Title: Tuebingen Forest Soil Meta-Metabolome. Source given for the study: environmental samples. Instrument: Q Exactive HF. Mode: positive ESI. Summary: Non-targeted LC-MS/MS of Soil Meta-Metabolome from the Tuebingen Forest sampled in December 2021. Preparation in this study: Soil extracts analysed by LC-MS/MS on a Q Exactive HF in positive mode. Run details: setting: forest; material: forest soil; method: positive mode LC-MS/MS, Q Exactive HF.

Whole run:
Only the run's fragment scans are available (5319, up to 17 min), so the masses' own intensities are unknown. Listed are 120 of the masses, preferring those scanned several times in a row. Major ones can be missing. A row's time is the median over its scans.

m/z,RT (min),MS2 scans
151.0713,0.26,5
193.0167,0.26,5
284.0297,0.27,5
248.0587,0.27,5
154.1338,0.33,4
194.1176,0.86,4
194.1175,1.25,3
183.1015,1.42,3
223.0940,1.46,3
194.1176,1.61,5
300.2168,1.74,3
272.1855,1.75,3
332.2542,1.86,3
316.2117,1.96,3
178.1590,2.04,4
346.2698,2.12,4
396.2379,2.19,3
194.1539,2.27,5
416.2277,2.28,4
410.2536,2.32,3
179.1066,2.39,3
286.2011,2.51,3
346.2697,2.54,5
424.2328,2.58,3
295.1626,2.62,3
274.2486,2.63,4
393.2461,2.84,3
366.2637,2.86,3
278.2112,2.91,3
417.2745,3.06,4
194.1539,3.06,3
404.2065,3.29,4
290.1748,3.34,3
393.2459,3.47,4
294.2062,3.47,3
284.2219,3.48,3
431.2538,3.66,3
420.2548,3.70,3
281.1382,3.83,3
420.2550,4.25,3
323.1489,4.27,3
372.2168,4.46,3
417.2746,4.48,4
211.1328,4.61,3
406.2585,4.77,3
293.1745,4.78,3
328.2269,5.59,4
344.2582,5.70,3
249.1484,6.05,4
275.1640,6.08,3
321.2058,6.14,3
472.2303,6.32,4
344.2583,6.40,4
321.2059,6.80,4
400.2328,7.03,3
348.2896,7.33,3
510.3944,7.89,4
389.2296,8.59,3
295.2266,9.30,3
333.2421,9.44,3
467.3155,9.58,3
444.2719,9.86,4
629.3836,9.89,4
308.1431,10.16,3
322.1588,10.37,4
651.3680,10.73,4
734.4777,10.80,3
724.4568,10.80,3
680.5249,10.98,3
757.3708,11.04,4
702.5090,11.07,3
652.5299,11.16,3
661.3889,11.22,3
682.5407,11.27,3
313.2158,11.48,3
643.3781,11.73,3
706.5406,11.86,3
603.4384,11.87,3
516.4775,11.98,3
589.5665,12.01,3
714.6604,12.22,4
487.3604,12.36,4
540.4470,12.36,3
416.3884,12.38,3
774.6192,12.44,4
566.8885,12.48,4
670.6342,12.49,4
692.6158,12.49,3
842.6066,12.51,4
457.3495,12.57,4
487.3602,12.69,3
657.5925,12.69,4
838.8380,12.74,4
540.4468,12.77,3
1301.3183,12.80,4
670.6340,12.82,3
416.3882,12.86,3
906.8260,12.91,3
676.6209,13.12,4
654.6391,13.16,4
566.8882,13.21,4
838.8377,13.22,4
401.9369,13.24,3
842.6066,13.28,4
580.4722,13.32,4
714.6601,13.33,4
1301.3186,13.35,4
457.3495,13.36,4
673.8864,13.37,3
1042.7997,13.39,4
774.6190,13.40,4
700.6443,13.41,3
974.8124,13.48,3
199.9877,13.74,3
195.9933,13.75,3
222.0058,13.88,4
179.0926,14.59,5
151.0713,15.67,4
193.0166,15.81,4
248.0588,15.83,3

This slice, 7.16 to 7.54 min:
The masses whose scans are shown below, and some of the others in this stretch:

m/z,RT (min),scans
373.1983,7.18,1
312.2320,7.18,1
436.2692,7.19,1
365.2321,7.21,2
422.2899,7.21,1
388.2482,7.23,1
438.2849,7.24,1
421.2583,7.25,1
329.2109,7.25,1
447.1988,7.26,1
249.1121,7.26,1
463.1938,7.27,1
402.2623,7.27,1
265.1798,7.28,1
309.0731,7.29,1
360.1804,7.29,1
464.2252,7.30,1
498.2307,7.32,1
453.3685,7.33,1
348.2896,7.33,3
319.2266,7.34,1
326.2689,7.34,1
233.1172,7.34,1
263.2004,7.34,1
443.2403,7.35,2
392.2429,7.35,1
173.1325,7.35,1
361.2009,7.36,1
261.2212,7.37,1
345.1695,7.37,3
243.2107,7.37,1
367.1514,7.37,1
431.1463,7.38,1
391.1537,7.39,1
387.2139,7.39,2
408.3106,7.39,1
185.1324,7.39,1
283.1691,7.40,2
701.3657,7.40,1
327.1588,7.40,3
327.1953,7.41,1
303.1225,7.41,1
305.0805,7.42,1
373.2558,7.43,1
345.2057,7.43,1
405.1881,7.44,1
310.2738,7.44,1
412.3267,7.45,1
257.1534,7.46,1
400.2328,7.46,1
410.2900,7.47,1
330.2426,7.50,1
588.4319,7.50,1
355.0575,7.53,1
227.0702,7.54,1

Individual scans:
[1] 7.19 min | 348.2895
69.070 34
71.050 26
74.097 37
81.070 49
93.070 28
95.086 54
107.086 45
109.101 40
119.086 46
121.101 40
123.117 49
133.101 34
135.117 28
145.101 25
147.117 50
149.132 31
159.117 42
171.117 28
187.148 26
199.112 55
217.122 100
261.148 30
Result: Best ion formula, uncertain: C22H38NO2+.
Peaks: 69.070 C5H9+; 71.050 C4H7O+; 74.097 C4H12N+; 81.070 C6H9+; 93.070 C7H9+; 95.086 C7H11+; 107.086 C8H11+; 109.101 C8H13+; 119.086 C9H11+; 149.132 C11H17+; 171.117 C13H15+; 187.148 C14H19+

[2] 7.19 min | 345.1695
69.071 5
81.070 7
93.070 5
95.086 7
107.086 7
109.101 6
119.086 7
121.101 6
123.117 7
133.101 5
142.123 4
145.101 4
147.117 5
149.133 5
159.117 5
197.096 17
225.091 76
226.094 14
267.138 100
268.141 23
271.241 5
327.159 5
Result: Ion formula C20H25O5+; adduct and structure open.
Peaks: 69.071 C5H9+; 81.070 C6H9+; 93.070 C7H9+; 95.086 C7H11+; 107.086 C8H11+; 109.101 C8H13+; 119.086 C9H11+; 149.133 C11H17+; 197.096 C14H13O+; 225.091 C15H13O2+; 267.138 C18H19O2+ (loss of C2H6O3); 327.159 C20H23O4+ (loss of H2O)

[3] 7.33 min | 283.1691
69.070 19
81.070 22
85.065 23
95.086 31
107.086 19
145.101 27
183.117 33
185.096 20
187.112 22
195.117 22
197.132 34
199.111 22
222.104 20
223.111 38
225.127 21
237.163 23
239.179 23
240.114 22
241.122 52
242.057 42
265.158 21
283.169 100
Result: Ion formula C19H23O2+; adduct and structure open.
Peaks: 69.070 C5H9+; 81.070 C6H9+; 85.065 C5H9O+; 95.086 C7H11+; 107.086 C8H11+; 183.117 C14H15+; 185.096 C13H13O+ (loss of C6H10O); 187.112 C13H15O+ (loss of C6H8O); 195.117 C15H15+ (loss of C4H8O2); 197.132 C15H17+ (loss of C4H6O2); 199.111 C14H15O+ (loss of C5H8O); 222.104 C16H14O+•; 223.111 C16H15O+ (loss of C3H8O); 225.127 C16H17O+ (loss of C3H6O); 237.163 C18H21+ (loss of CH2O2); 239.179 C18H23+ (loss of CO2); 240.114 C16H16O2+•; 241.122 C16H17O2+ (loss of C3H6); 265.158 C19H21O+ (loss of H2O); 283.169 precursor

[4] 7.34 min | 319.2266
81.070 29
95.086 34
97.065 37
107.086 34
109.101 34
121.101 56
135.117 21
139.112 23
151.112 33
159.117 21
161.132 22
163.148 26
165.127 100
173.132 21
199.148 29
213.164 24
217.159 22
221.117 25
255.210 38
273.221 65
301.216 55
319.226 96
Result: Ion C20H31O3+, likely [M+H]+ of C20H30O3; structure open. Likely class: Prenol lipids.
Peaks: 81.070 C6H9+; 95.086 C7H11+; 97.065 C6H9O+; 107.086 C8H11+; 109.101 C8H13+; 139.112 C9H15O+; 151.112 C10H15O+; 161.132 C12H17+; 163.148 C12H19+; 165.127 C11H17O+; 199.148 C15H19+; 213.164 C16H21+; 217.159 C15H21O+; 221.117 C13H17O3+ (loss of C7H14); 255.210 C19H27+ (loss of CH2O2 + H2O); 273.221 C19H29O+ (loss of CH2O2); 301.216 C20H29O2+ (loss of H2O); 319.226 precursor
Candidates, with the chance of each: 0.23 Isosteviol, CC12CCC3C(CCC4C(C)(C(=O)O)CCCC34C)(CC1=O)C2 as [M+H]+; 0.12 Steviol, C=C1CC23CCC4C(C)(C(=O)O)CCCC4(C)C2CCC1(O)C3 as [M+H]+; 0.08 C=C1CCC2C(C)(C(=O)O)CCCC2(C)C1CCC(=CCO)CO as [M+H-H2O]+; 0.57 none of these

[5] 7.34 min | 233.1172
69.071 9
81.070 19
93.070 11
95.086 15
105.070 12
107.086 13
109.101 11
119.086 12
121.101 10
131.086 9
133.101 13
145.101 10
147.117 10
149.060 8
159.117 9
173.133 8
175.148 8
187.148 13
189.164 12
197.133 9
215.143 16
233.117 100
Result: Ion C14H17O3+, likely [M+H]+ of C14H16O3; structure open.
Peaks: 69.071 C5H9+; 81.070 C6H9+; 93.070 C7H9+; 95.086 C7H11+; 105.070 C8H9+; 107.086 C8H11+; 109.101 C8H13+; 119.086 C9H11+; 149.060 C9H9O2+ (loss of C5H8O); 233.117 precursor

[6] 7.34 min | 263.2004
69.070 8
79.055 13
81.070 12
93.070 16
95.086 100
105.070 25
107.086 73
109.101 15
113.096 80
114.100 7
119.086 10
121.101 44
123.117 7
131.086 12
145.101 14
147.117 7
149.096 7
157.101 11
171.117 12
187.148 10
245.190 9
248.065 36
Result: Ion formula C17H27O2+; adduct and structure open.
Peaks: 69.070 C5H9+; 79.055 C6H7+; 81.070 C6H9+; 93.070 C7H9+; 95.086 C7H11+; 105.070 C8H9+; 107.086 C8H11+; 109.101 C8H13+; 113.096 C7H13O+; 119.086 C9H11+; 187.148 C14H19+ (loss of C3H8O2); 245.190 C17H25O+ (loss of H2O)

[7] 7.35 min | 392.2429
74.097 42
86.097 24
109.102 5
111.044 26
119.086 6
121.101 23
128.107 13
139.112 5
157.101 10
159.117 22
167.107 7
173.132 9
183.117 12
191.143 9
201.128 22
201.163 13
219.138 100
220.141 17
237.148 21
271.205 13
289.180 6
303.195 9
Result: Best ion formula, uncertain: C22H34NO5+.
Peaks: 74.097 C4H12N+; 86.097 C5H12N+; 109.102 C8H13+; 111.044 C6H7O2+; 119.086 C9H11+; 128.107 C7H14NO+; 139.112 C9H15O+; 157.101 C12H13+; 167.107 C10H15O2+; 183.117 C14H15+; 191.143 C13H19O+; 201.128 C14H17O+; 219.138 C14H19O2+; 237.148 C14H21O3+; 271.205 C19H27O+; 289.180 C18H25O3+; 303.195 C19H27O3+ (loss of C3H7NO2)

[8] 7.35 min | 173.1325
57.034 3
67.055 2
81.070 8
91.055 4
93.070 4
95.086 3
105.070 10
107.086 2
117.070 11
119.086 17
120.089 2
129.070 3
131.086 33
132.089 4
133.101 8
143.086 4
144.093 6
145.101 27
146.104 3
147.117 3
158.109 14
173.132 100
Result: Ion formula C13H17+; adduct and structure open.
Peaks: 67.055 C5H7+; 81.070 C6H9+ (loss of C7H8); 91.055 C7H7+ (loss of C6H10); 93.070 C7H9+ (loss of C6H8); 95.086 C7H11+ (loss of C6H6); 105.070 C8H9+ (loss of C5H8); 107.086 C8H11+ (loss of C5H6); 117.070 C9H9+ (loss of C4H8); 119.086 C9H11+ (loss of C4H6); 129.070 C10H9+ (loss of C3H8); 143.086 C11H11+ (loss of C2H6); 144.093 C11H12+•; 158.109 C12H14+•

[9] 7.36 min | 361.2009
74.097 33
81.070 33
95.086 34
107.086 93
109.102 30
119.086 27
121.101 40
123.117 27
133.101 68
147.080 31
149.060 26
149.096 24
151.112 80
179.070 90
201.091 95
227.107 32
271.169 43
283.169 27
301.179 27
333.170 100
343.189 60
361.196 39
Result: Ion C21H29O5+, likely [M+H]+ of C21H28O5; structure open.
Peaks: 81.070 C6H9+; 95.086 C7H11+; 107.086 C8H11+; 109.102 C8H13+; 119.086 C9H11+; 147.080 C10H11O+; 149.060 C9H9O2+; 151.112 C10H15O+; 179.070 C10H11O3+; 201.091 C13H13O2+; 227.107 C15H15O2+; 271.169 C18H23O2+ (loss of C3H6O3); 283.169 C19H23O2+ (loss of C2H6O3); 333.170 C19H25O5+ (loss of C2H4)
Candidates for C21H28O5 [M+H]+, with the chance of each: 0.07 COC(=O)C1(C)CCCC23COC4C5OC(=O)C=C5C(C)C(CCC12)C43; 0.04 COC(=O)C1(C)CCCC2(C)c3ccc(C(C)(C)OO)cc3C(=O)CC12; 0.89 none of these

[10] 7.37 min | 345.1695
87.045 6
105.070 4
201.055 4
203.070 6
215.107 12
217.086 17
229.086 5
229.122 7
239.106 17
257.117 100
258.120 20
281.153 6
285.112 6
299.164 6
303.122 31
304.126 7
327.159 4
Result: Ion formula C20H25O5+; adduct and structure open.
Peaks: 87.045 C4H7O2+; 105.070 C8H9+; 201.055 C12H9O3+; 203.070 C12H11O3+; 215.107 C14H15O2+; 217.086 C13H13O3+; 229.086 C14H13O3+; 229.122 C15H17O2+; 239.106 C16H15O2+; 257.117 C16H17O3+ (loss of C4H8O2); 281.153 C19H21O2+ (loss of CH2O2 + H2O); 285.112 C17H17O4+ (loss of C3H8O); 299.164 C19H23O3+ (loss of CH2O2); 303.122 C17H19O5+ (loss of C3H6); 327.159 C20H23O4+ (loss of H2O)

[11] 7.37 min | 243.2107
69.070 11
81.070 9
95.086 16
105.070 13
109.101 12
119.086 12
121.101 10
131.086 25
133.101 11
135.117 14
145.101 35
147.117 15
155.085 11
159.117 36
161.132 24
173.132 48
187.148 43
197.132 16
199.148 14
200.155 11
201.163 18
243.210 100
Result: Ion formula C18H27+; adduct and structure open.
Peaks: 69.070 C5H9+; 81.070 C6H9+; 95.086 C7H11+; 105.070 C8H9+; 109.101 C8H13+; 119.086 C9H11+; 161.132 C12H17+ (loss of C6H10); 187.148 C14H19+ (loss of C4H8); 199.148 C15H19+ (loss of C3H8); 200.155 C15H20+•; 201.163 C15H21+ (loss of C3H6); 243.210 precursor
Candidates for C18H28O [M+H-H2O]+, with the chance of each: 0.04 CCC=CCC=CCC=CC=CC(O)CC=CCC (in silico); 0.03 CCC=CCC=CC=CC(O)CC=CCC=CCC (in silico); 0.03 CCC=CCC=CCC=CCC=CC=CC(O)CC (in silico); 0.90 none of these

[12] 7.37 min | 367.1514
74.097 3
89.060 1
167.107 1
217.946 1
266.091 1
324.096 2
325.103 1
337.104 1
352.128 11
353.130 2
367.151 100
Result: Best ion formula, uncertain: C20H24NaO5+.
Peaks: 167.107 C10H15O2+; 352.128 C19H21NaO5+•; 367.151 precursor

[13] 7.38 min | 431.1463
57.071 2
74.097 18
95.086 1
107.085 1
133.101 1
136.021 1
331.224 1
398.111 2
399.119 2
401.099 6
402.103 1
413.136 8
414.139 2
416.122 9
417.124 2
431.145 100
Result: Precursor loses H2O to 413.136. Low-mass fragments fit 95.086 C7H11+, 74.097 C4H12N+. Candidate ion formulas, none certain: C19H23ClF3N4O2+ 0.09. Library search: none.

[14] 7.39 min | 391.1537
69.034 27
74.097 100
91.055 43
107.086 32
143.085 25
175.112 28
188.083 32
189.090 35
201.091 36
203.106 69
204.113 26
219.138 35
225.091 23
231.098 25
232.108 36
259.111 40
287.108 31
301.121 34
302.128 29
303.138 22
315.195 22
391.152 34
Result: Best ion formula, uncertain: C24H23O5+.
Peaks: 69.034 C4H5O+; 91.055 C7H7+; 107.086 C8H11+; 143.085 C11H11+; 175.112 C12H15O+; 188.083 C12H12O2+•; 189.090 C12H13O2+; 201.091 C13H13O2+; 203.106 C13H15O2+; 225.091 C15H13O2+; 259.111 C19H15O+; 287.108 C20H15O2+; 303.138 C21H19O2+ (loss of C3H4O3); 391.152 precursor

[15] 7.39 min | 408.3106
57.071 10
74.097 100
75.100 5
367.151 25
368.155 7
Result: Ion formula C24H42NO4+; adduct and structure open.
Peaks: 57.071 C4H9+; 74.097 C4H12N+

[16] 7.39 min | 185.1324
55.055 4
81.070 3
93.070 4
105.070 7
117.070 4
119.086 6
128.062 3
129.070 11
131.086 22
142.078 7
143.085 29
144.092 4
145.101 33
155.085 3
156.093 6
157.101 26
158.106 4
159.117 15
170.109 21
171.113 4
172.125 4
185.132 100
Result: Ion formula C14H17+; adduct and structure open.
Peaks: 55.055 C4H7+; 81.070 C6H9+; 93.070 C7H9+ (loss of C7H8); 105.070 C8H9+ (loss of C6H8); 117.070 C9H9+ (loss of C5H8); 119.086 C9H11+ (loss of C5H6); 129.070 C10H9+ (loss of C4H8); 142.078 C11H10+•; 143.085 C11H11+ (loss of C3H6); 155.085 C12H11+ (loss of C2H6); 156.093 C12H12+•; 157.101 C12H13+ (loss of C2H4); 170.109 C13H14+•; 172.125 C13H16+•; 185.132 precursor

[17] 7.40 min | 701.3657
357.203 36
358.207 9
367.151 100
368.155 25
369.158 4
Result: Candidate ion formulas, none certain: C41H48F3N4O3+ 0.47. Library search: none.

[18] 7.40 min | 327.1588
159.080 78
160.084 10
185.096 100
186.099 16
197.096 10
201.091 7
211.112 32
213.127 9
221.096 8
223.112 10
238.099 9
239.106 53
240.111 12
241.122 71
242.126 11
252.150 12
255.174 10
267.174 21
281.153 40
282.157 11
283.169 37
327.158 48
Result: Ion formula C20H23O4+; adduct and structure open.
Peaks: 159.080 C11H11O+; 185.096 C13H13O+; 197.096 C14H13O+; 201.091 C13H13O2+; 211.112 C15H15O+; 213.127 C15H17O+; 221.096 C16H13O+; 223.112 C16H15O+; 239.106 C16H15O2+ (loss of C4H8O2); 241.122 C16H17O2+ (loss of C4H6O2); 252.150 C18H20O+•; 255.174 C18H23O+ (loss of C2O3); 281.153 C19H21O2+ (loss of CH2O2); 283.169 C19H23O2+ (loss of CO2); 327.158 precursor

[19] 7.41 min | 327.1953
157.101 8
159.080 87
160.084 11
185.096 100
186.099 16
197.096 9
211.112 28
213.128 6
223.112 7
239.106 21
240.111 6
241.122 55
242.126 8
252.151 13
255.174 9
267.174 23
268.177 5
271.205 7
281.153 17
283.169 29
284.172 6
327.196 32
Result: Ion formula C21H27O3+; adduct and structure open.
Peaks: 157.101 C12H13+; 159.080 C11H11O+; 185.096 C13H13O+; 197.096 C14H13O+; 211.112 C15H15O+; 213.128 C15H17O+; 223.112 C16H15O+; 239.106 C16H15O2+ (loss of C5H12O); 241.122 C16H17O2+ (loss of C5H10O); 252.151 C18H20O+•; 255.174 C18H23O+ (loss of C3H4O2); 267.174 C19H23O+ (loss of C2H4O2); 271.205 C19H27O+ (loss of C2O2); 281.153 C19H21O2+ (loss of C2H6O); 283.169 C19H23O2+ (loss of C2H4O); 327.196 precursor

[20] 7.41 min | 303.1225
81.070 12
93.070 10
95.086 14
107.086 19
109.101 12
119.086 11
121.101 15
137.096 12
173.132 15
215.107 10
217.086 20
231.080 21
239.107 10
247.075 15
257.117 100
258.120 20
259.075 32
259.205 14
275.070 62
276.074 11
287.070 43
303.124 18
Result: Ion formula C17H19O5+; adduct and structure open.
Peaks: 81.070 C6H9+; 93.070 C7H9+; 95.086 C7H11+; 107.086 C8H11+; 109.101 C8H13+; 119.086 C9H11+; 137.096 C9H13O+; 215.107 C14H15O2+ (loss of C3H4O3); 217.086 C13H13O3+ (loss of C4H6O2); 231.080 C17H11O+; 239.107 C16H15O2+ (loss of CH2O2 + H2O); 257.117 C16H17O3+ (loss of CH2O2); 303.124 precursor

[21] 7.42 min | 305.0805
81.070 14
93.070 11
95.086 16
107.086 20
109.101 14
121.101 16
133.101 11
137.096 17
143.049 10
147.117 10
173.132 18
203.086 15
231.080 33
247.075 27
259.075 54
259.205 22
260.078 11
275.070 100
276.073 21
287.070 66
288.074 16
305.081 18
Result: Ion formula C19H13O4+; adduct and structure open.
Peaks: 143.049 C10H7O+; 203.086 C16H11+; 231.080 C17H11O+ (loss of C2H2O3); 247.075 C17H11O2+ (loss of C2H2O2); 259.075 C18H11O2+ (loss of CH2O2); 275.070 C18H11O3+ (loss of CH2O); 287.070 C19H11O3+ (loss of H2O); 305.081 precursor

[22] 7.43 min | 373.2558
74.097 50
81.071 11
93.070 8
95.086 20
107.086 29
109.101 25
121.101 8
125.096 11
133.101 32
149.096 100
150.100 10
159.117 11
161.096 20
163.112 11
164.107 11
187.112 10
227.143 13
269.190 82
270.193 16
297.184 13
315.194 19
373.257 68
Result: Ion C18H38NaO6+, likely [M+Na]+ of C18H38O6; structure open. Likely class: Organooxygen compounds. Another ion of the same compound would help confirm this.
Peaks: 81.071 C6H9+; 93.070 C7H9+; 95.086 C7H11+; 107.086 C8H11+; 109.101 C8H13+; 125.096 C8H13O+; 161.096 C11H13O+; 163.112 C11H15O+; 373.257 precursor

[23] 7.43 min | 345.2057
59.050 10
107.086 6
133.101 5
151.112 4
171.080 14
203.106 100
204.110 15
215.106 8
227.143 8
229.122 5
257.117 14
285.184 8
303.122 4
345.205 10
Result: Ion C21H29O4+, likely [M+H]+ of C21H28O4; structure open. Likely class: Prenol lipids.
Peaks: 59.050 C3H7O+; 107.086 C8H11+; 151.112 C10H15O+; 171.080 C12H11O+; 203.106 C13H15O2+; 215.106 C14H15O2+; 227.143 C16H19O+; 229.122 C15H17O2+; 257.117 C16H17O3+ (loss of C5H12O); 285.184 C19H25O2+ (loss of C2H4O2); 345.205 precursor
Candidates for C21H28O4 [M+H]+, with the chance of each: 0.38 Methyl 15-hydroxy-7-oxodehydroabietate, COC(=O)C1(C)CCCC2(C)c3ccc(C(C)(C)O)cc3C(=O)CC12; 0.27 COC(=O)C1(C)CCCC2(C)c3cc(OC)c(C(C)=O)cc3CCC12; 0.05 COC(=O)C1(C)CCCC2(C)c3cc(O)c(C(C)C)cc3C(=O)CC12; 0.30 none of these

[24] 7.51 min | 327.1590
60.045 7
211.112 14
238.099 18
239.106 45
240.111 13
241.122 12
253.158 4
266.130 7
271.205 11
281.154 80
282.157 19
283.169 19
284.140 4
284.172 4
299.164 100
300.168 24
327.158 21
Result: Ion formula C20H23O4+; adduct and structure open.
Peaks: 211.112 C15H15O+; 238.099 C16H14O2+•; 239.106 C16H15O2+ (loss of C4H8O2); 241.122 C16H17O2+ (loss of C4H6O2); 253.158 C18H21O+ (loss of C2H2O3); 281.154 C19H21O2+ (loss of CH2O2); 283.169 C19H23O2+ (loss of CO2); 299.164 C19H23O3+ (loss of CO); 327.158 precursor

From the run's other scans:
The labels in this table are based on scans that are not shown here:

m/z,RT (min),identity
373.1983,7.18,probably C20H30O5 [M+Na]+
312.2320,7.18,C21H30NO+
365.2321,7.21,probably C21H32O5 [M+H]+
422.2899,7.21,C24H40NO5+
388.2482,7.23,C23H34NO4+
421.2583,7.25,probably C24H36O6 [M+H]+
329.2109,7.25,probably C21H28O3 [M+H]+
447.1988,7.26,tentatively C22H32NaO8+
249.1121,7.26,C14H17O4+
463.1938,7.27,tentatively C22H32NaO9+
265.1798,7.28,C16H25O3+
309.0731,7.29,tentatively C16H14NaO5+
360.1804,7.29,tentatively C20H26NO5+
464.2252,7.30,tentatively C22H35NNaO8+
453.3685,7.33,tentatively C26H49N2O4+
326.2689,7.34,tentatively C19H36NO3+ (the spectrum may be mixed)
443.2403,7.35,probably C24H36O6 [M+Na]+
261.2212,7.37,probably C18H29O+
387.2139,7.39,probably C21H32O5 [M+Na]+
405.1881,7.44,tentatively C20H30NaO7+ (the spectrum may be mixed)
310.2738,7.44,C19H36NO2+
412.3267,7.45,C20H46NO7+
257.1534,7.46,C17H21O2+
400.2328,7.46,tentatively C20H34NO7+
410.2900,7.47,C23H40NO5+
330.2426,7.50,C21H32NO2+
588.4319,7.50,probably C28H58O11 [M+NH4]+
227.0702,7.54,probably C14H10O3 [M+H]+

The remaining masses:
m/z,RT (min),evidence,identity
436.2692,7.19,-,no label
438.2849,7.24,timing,probably [M+NH4]+ of the molecule that gives 421.2583 (C24H36O6)
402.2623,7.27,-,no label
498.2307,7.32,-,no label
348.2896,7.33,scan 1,tentatively C22H38NO2+
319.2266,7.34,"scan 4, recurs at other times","probably C20H30O3 [M+H]+ (perhaps background, or a peak's tail)"
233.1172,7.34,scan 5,probably C14H16O3 [M+H]+
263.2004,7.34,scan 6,C17H27O2+
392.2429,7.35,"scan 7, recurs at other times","tentatively C22H34NO5+ (perhaps background, or a peak's tail)"
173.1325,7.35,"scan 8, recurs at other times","C13H17+ (perhaps background, or a peak's tail)"
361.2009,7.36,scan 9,probably C21H28O5 [M+H]+
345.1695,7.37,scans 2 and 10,C20H25O5+
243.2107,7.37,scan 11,C18H27+
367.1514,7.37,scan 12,tentatively C20H24NaO5+
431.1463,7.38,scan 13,no label
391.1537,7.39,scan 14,tentatively C24H23O5+
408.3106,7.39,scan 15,C24H42NO4+
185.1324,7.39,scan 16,C14H17+
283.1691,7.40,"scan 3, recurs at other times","C19H23O2+ (perhaps background, or a peak's tail)"
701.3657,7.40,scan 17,no label
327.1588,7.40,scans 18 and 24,C20H23O4+
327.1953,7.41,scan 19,C21H27O3+
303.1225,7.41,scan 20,C17H19O5+
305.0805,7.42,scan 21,C19H13O4+
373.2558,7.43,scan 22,probably C18H38O6 [M+Na]+
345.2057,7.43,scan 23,probably C21H28O4 [M+H]+
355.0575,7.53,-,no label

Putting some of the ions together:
- At 7.25 min, 2 masses probably come from one molecule, C24H36O6: 421.2583 [M+H]+ and 438.2849 [M+NH4]+.